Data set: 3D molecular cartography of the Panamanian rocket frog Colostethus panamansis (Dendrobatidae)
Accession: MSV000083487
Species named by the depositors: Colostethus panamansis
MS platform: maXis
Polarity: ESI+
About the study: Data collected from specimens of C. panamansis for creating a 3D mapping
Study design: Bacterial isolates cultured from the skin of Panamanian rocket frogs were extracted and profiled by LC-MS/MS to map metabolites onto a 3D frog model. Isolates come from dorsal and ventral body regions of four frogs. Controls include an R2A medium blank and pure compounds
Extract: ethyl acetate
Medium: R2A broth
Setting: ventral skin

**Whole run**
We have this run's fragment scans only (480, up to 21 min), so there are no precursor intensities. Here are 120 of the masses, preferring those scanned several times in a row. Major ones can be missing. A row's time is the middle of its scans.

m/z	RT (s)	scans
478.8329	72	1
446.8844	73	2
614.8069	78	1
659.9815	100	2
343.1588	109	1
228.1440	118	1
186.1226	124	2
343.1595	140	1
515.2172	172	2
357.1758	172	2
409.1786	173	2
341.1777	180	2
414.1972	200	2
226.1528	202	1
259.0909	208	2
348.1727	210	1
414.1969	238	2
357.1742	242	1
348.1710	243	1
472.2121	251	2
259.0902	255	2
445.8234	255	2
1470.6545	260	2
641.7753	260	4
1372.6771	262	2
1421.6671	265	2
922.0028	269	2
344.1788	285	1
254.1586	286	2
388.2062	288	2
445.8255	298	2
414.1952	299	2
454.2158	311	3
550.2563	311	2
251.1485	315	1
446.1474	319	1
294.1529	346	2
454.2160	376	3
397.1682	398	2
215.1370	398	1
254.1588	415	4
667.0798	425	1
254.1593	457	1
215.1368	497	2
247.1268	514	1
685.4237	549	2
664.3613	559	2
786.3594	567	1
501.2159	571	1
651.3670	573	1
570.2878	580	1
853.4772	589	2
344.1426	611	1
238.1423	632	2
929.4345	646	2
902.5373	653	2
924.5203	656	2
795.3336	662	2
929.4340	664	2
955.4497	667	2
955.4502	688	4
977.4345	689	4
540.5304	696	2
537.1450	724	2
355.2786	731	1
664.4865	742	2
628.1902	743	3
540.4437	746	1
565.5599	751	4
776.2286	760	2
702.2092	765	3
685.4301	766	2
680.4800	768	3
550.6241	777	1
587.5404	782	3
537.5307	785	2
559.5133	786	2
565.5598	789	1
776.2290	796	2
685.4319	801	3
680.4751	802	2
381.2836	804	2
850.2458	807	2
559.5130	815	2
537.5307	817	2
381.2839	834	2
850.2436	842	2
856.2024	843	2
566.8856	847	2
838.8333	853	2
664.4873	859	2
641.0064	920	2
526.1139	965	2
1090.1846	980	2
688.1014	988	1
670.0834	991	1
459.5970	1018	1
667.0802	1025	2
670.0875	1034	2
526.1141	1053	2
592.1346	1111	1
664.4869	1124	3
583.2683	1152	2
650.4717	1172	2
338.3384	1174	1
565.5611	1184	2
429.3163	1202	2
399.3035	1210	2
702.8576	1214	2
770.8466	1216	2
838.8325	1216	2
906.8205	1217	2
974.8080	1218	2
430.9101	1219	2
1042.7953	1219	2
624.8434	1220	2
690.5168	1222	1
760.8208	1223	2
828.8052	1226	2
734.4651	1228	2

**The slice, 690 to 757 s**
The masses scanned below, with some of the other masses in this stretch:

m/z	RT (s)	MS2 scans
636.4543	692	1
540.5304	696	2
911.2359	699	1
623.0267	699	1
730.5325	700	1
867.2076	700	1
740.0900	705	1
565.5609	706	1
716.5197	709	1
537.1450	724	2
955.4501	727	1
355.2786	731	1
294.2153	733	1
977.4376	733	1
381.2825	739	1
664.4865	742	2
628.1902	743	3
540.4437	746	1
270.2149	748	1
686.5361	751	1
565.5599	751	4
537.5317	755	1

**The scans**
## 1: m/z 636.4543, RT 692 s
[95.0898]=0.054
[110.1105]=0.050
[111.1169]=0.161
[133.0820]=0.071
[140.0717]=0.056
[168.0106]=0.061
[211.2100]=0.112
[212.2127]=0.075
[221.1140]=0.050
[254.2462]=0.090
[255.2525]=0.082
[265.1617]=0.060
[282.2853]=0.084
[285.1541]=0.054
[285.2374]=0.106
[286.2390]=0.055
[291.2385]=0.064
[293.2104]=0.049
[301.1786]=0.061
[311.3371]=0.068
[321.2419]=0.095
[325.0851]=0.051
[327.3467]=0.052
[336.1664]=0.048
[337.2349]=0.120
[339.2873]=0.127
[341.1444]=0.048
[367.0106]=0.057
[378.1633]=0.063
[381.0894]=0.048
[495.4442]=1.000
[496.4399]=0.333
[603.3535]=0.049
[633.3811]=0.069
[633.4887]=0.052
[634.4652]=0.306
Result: Best ion formula, uncertain: C33H67NO8P+. Class: Glycerophospholipids.
Assigned peaks:
  111.1169 C8H15+
  140.0717 C7H10NO2+
  254.2462 C16H32NO+
  286.2390 C16H32NO3+
  293.2104 C18H29O3+
  321.2419 C20H33O3+
  337.2349 C20H33O4+
  339.2873 C21H39O3+
  495.4442 C31H59O4+

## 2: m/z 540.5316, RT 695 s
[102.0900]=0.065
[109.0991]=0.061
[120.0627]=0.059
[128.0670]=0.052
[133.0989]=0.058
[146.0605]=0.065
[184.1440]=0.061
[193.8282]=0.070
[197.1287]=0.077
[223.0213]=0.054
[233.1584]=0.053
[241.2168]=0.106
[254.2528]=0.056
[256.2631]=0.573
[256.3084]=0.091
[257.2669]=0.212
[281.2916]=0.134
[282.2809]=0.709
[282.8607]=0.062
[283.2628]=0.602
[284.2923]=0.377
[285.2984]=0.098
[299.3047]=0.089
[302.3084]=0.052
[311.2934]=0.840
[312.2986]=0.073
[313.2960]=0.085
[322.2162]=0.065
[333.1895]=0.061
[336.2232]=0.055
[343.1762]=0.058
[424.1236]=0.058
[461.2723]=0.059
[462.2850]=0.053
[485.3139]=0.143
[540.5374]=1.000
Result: Composition C34H70NO3+; not identified further.
Assigned peaks:
  102.0900 C5H12NO+
  241.2168 C15H29O2+
  256.2631 C16H34NO+
  282.2809 C18H36NO+
  283.2628 C18H35O2+
  284.2923 C18H38NO+
  302.3084 C18H40NO2+
  311.2934 C20H39O2+
  540.5374 precursor

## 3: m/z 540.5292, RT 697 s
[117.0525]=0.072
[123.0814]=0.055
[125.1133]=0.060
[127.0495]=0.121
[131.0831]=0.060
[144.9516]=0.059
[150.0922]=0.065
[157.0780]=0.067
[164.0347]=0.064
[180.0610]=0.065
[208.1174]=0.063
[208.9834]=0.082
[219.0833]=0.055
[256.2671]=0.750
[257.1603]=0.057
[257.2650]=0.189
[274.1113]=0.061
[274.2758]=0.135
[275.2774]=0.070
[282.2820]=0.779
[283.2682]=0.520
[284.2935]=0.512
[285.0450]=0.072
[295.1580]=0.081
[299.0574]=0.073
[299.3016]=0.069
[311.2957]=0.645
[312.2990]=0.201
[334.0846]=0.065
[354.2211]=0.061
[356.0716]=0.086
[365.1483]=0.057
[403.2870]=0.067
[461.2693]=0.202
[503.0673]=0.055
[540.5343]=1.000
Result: Composition C34H70NO3+; not identified further. A better scan would help confirm this.

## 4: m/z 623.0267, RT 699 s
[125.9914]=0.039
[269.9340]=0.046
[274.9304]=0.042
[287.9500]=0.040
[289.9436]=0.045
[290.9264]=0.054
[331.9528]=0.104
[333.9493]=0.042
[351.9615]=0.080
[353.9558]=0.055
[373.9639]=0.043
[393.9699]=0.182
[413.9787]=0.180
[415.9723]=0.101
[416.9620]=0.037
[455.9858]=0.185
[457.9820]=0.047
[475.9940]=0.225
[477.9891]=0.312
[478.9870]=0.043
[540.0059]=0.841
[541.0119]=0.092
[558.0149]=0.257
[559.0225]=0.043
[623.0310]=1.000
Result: Reads as inorganic or metal-containing ion.

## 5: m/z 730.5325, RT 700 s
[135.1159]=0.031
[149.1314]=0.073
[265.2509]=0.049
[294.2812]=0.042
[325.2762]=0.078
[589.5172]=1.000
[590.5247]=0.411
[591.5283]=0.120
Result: Likely formula C40H76NO8P ([M+H]+, ion C40H77NO8P+). Class: Glycerophospholipids.
Assigned peaks:
  149.1314 C11H17+
  265.2509 C18H33O+
  294.2812 C19H36NO+
  589.5172 C38H69O4+
  590.5247 C34H73NO4P+

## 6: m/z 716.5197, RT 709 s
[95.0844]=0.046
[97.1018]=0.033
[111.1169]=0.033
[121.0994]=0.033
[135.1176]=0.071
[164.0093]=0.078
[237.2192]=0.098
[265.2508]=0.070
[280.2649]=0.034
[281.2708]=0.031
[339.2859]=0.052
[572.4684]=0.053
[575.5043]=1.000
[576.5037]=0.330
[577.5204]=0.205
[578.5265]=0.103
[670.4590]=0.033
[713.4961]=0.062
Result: phosphatidylethanolamine; PE 34:2; C39H74NO8P; [M+H]+.
Assigned peaks:
  95.0844 C7H11+
  135.1176 C10H15+
  164.0093 C4H7NO4P+
  237.2192 C16H29O+
  265.2508 C18H33O+
  339.2859 C21H39O3+
  572.4684 C36H62NO4+
  575.5043 C37H67O4+
  577.5204 C37H69O4+

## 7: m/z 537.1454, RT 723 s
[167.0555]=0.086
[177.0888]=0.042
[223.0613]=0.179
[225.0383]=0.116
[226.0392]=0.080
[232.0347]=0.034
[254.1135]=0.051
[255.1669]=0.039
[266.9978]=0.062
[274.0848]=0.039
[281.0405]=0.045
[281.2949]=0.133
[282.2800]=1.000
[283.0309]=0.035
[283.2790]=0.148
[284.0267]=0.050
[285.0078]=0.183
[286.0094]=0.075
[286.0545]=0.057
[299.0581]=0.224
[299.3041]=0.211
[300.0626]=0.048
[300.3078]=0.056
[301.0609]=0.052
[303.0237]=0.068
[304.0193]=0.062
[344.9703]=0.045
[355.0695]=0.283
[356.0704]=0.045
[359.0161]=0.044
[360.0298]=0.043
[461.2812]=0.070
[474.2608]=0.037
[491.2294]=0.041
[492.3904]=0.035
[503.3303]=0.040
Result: Reads as siloxane background ion. A better scan would help confirm this.

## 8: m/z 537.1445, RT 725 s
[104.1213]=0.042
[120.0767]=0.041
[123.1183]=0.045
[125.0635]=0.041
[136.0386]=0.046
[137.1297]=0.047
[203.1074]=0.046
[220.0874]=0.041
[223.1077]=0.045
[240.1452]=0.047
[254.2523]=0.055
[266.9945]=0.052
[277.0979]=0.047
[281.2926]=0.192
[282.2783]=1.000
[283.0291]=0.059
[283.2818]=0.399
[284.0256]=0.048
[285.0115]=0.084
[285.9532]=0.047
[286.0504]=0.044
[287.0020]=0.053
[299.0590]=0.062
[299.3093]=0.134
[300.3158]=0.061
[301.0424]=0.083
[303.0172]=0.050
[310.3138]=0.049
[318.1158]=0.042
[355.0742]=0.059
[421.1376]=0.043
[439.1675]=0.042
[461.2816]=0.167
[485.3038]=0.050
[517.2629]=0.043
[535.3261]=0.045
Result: Reads as siloxane background ion. A better scan would help confirm this.

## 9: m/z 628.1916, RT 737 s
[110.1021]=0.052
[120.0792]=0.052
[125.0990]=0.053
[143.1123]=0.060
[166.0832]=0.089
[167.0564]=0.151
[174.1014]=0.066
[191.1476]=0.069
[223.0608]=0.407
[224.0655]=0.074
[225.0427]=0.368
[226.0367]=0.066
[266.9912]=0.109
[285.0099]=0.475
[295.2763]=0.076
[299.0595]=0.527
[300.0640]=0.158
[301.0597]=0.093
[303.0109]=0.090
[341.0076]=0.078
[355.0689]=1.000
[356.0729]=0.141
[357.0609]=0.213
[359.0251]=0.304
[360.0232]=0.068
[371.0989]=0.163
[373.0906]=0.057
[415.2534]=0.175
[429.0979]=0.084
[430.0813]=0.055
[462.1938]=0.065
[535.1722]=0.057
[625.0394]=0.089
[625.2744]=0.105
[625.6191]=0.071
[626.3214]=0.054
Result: Reads as siloxane background ion.

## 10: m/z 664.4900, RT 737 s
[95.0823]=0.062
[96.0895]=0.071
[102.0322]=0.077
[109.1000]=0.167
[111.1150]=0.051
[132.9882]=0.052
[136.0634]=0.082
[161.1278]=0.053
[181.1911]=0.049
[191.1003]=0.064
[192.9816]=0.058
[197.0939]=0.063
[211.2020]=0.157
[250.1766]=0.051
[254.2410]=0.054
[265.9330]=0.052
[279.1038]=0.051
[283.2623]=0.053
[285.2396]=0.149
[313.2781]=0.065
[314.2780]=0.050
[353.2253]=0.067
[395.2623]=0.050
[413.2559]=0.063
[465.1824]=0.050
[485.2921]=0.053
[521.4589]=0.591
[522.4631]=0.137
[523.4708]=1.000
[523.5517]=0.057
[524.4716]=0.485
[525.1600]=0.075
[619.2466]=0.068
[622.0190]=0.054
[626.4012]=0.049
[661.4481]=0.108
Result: Lipid: PE 30:0 (C35H70NO8P, [M+H]+).
Assigned peaks:
  102.0322 C7H4N+
  109.1000 C8H13+
  111.1150 C8H15+
  283.2623 C18H35O2+
  285.2396 C17H33O3+
  521.4589 C33H61O4+
  523.4708 C33H63O4+

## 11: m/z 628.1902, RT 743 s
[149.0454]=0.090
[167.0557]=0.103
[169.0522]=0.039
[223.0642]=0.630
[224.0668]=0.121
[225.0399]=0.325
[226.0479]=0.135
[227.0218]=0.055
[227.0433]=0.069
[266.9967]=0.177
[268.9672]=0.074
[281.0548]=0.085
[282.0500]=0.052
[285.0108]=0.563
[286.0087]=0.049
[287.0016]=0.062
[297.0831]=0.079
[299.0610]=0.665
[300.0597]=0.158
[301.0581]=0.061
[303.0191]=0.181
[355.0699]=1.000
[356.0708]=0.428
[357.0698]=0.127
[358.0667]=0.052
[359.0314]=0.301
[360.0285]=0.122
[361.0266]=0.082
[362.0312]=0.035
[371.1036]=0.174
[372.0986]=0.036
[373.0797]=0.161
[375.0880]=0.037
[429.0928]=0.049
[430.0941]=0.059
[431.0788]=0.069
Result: Reads as siloxane background ion.

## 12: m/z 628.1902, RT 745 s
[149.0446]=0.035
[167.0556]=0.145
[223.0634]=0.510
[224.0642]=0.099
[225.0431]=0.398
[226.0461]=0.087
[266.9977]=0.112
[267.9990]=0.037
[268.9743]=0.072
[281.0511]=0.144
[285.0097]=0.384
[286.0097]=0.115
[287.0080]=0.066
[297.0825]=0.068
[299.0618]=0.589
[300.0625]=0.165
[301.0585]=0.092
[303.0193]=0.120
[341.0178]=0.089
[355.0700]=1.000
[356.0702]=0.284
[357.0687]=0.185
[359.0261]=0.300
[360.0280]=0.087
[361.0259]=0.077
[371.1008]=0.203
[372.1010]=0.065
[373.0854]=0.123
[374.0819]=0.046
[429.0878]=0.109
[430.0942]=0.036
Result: Formula only (level 4): ion C27H34NO16+; adduct uncertain.
Assigned peaks:
  167.0556 C5H11O6+
  266.9977 C7H7O11+
  281.0511 C9H13O10+
  285.0097 C7H9O12+
  297.0825 C10H17O10+
  299.0618 C9H15O11+
  356.0702 C7H18NO15+
  357.0687 C11H17O13+
  359.0261 C13H11O12+
  361.0259 C9H13O15+
  429.0878 C14H21O15+

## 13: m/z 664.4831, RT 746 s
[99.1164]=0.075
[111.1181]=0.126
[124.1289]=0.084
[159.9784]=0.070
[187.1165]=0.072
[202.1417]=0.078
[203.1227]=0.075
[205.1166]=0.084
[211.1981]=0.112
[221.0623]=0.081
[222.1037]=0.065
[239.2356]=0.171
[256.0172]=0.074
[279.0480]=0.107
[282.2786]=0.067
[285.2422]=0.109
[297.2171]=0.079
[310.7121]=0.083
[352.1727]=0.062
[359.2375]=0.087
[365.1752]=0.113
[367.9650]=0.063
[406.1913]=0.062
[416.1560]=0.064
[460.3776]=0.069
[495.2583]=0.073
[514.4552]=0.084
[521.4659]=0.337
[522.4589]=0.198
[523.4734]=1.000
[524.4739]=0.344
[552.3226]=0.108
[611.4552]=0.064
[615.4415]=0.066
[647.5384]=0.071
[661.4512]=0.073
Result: Best ion formula, uncertain: C35H71NO8P+. Class: Glycerophospholipids. A better scan would help confirm this.
Assigned peaks:
  99.1164 C7H15+
  111.1181 C8H15+
  159.9784 C4H3NO4P+
  202.1417 C10H20NO3+
  239.2356 C16H31O+
  282.2786 C18H36NO+
  285.2422 C17H33O3+
  297.2171 C14H34O4P+
  521.4659 C30H66O4P+
  522.4589 C29H65NO4P+
  523.4734 C33H63O4+
  615.4415 C34H64O7P+

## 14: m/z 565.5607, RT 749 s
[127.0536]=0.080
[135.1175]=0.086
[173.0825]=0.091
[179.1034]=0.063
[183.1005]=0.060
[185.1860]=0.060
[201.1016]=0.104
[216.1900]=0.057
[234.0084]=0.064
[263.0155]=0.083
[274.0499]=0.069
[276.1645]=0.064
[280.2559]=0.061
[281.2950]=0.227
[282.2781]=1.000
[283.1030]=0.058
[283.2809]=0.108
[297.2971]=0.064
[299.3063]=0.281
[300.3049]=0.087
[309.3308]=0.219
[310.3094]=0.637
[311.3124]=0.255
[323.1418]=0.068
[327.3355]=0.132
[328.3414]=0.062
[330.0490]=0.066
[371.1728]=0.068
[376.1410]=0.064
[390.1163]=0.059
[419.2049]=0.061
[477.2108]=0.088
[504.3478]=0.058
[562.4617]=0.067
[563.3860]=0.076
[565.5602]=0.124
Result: Tentatively N-[2-(hexadecanoylamino)ethyl]octadecanamide, CCCCCCCCCCCCCCCCCC(=O)NCCNC(=O)CCCCCCCCCCCCCCC or a related isomer (C36H72N2O2, [M+H]+). A better scan would help confirm this.
Assigned peaks:
  135.1175 C10H15+
  281.2950 C18H37N2+
  282.2781 C18H36NO+
  299.3063 C18H39N2O+
  310.3094 C20H40NO+
  327.3355 C20H43N2O+
  565.5602 precursor

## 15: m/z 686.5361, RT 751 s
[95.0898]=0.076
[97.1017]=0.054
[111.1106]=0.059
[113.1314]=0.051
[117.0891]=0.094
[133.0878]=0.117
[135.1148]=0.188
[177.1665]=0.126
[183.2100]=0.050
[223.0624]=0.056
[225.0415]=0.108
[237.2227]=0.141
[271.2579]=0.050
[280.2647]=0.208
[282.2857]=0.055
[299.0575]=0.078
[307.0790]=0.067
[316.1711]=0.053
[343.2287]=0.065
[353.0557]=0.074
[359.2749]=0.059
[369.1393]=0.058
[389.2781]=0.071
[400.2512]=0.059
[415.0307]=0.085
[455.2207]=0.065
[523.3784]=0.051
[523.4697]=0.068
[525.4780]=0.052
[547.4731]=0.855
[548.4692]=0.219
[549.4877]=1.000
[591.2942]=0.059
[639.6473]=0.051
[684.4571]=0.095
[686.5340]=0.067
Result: Candidate ion formulas, none certain: C42H72NO6+ 0.34. Small ions: 113.1314 C8H17+, 97.1017 C7H13+.

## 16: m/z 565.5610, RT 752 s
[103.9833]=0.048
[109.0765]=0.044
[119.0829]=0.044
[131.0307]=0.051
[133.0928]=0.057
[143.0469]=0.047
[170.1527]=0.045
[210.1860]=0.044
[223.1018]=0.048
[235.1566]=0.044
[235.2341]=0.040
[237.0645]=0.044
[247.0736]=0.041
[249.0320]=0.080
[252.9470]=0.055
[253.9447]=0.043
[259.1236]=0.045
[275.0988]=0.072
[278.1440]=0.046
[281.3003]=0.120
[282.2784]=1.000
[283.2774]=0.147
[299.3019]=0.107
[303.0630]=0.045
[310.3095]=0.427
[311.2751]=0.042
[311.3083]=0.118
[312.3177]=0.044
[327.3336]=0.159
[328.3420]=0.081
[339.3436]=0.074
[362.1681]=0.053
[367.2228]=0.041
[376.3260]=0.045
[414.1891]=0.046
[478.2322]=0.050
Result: [M+H]+ of C36H72N2O2; probably N-[2-(hexadecanoylamino)ethyl]octadecanamide, CCCCCCCCCCCCCCCCCC(=O)NCCNC(=O)CCCCCCCCCCCCCCC or a near isomer. Class: Fatty Acyls. A better scan would help confirm this.
Assigned peaks:
  109.0765 C6H9N2+
  119.0829 C4H11N2O2+
  170.1527 C10H20NO+
  210.1860 C13H24NO+
  282.2784 C18H36NO+
  283.2774 C17H35N2O+
  310.3095 C20H40NO+
  311.3083 C19H39N2O+
  327.3336 C20H43N2O+

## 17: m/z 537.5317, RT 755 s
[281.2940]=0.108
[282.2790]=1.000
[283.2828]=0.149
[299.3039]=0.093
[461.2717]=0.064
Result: Tentatively N-[2-(hexadecanoylamino)ethyl]hexadecanamide, CCCCCCCCCCCCCCCC(=O)NCCNC(=O)CCCCCCCCCCCCCCC or a related isomer (C34H68N2O2, [M+H]+). Class: Fatty Acyls.
Assigned peaks:
  281.2940 C18H37N2+
  282.2790 C18H36NO+
  299.3039 C18H39N2O+

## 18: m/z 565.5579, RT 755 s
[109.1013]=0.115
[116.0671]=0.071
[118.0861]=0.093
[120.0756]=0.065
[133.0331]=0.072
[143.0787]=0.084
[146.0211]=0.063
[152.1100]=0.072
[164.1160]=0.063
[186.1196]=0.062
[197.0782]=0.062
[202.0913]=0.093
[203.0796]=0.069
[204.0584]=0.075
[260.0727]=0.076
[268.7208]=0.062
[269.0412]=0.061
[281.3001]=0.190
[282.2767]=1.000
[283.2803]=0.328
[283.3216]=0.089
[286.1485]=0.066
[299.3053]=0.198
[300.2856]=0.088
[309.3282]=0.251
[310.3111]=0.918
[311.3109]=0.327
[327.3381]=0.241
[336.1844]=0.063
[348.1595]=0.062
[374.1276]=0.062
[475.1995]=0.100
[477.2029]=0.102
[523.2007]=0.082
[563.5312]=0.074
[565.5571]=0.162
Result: Small ions: 118.0861 C5H12NO2+.

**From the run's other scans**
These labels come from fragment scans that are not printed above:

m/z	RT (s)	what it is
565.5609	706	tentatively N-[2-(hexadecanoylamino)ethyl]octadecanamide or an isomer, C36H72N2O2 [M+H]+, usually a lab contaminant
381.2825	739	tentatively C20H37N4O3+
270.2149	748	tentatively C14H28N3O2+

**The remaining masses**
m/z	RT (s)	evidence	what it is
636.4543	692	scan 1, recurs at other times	tentatively C33H67NO8P+ (perhaps background, or a peak's tail)
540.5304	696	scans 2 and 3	C34H70NO3+
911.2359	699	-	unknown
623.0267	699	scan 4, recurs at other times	probably an inorganic or metal-containing ion (perhaps background, or a peak's tail)
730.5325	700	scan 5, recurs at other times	probably C40H76NO8P [M+H]+ (perhaps background, or a peak's tail)
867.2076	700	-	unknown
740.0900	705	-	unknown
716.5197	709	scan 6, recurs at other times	PE 34:2, C39H74NO8P [M+H]+ (perhaps background, or a peak's tail)
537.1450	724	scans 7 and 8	probably a siloxane background ion
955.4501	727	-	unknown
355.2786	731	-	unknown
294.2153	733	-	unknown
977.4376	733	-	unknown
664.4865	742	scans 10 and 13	PE 30:0, C35H70NO8P [M+H]+
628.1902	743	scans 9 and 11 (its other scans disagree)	probably a siloxane background ion
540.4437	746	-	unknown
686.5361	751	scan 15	unknown
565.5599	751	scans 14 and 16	likely N-[2-(hexadecanoylamino)ethyl]octadecanamide or an isomer, C36H72N2O2 [M+H]+, usually a lab contaminant
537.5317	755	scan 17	tentatively N-[2-(hexadecanoylamino)ethyl]hexadecanamide or an isomer, C34H68N2O2 [M+H]+, usually a lab contaminant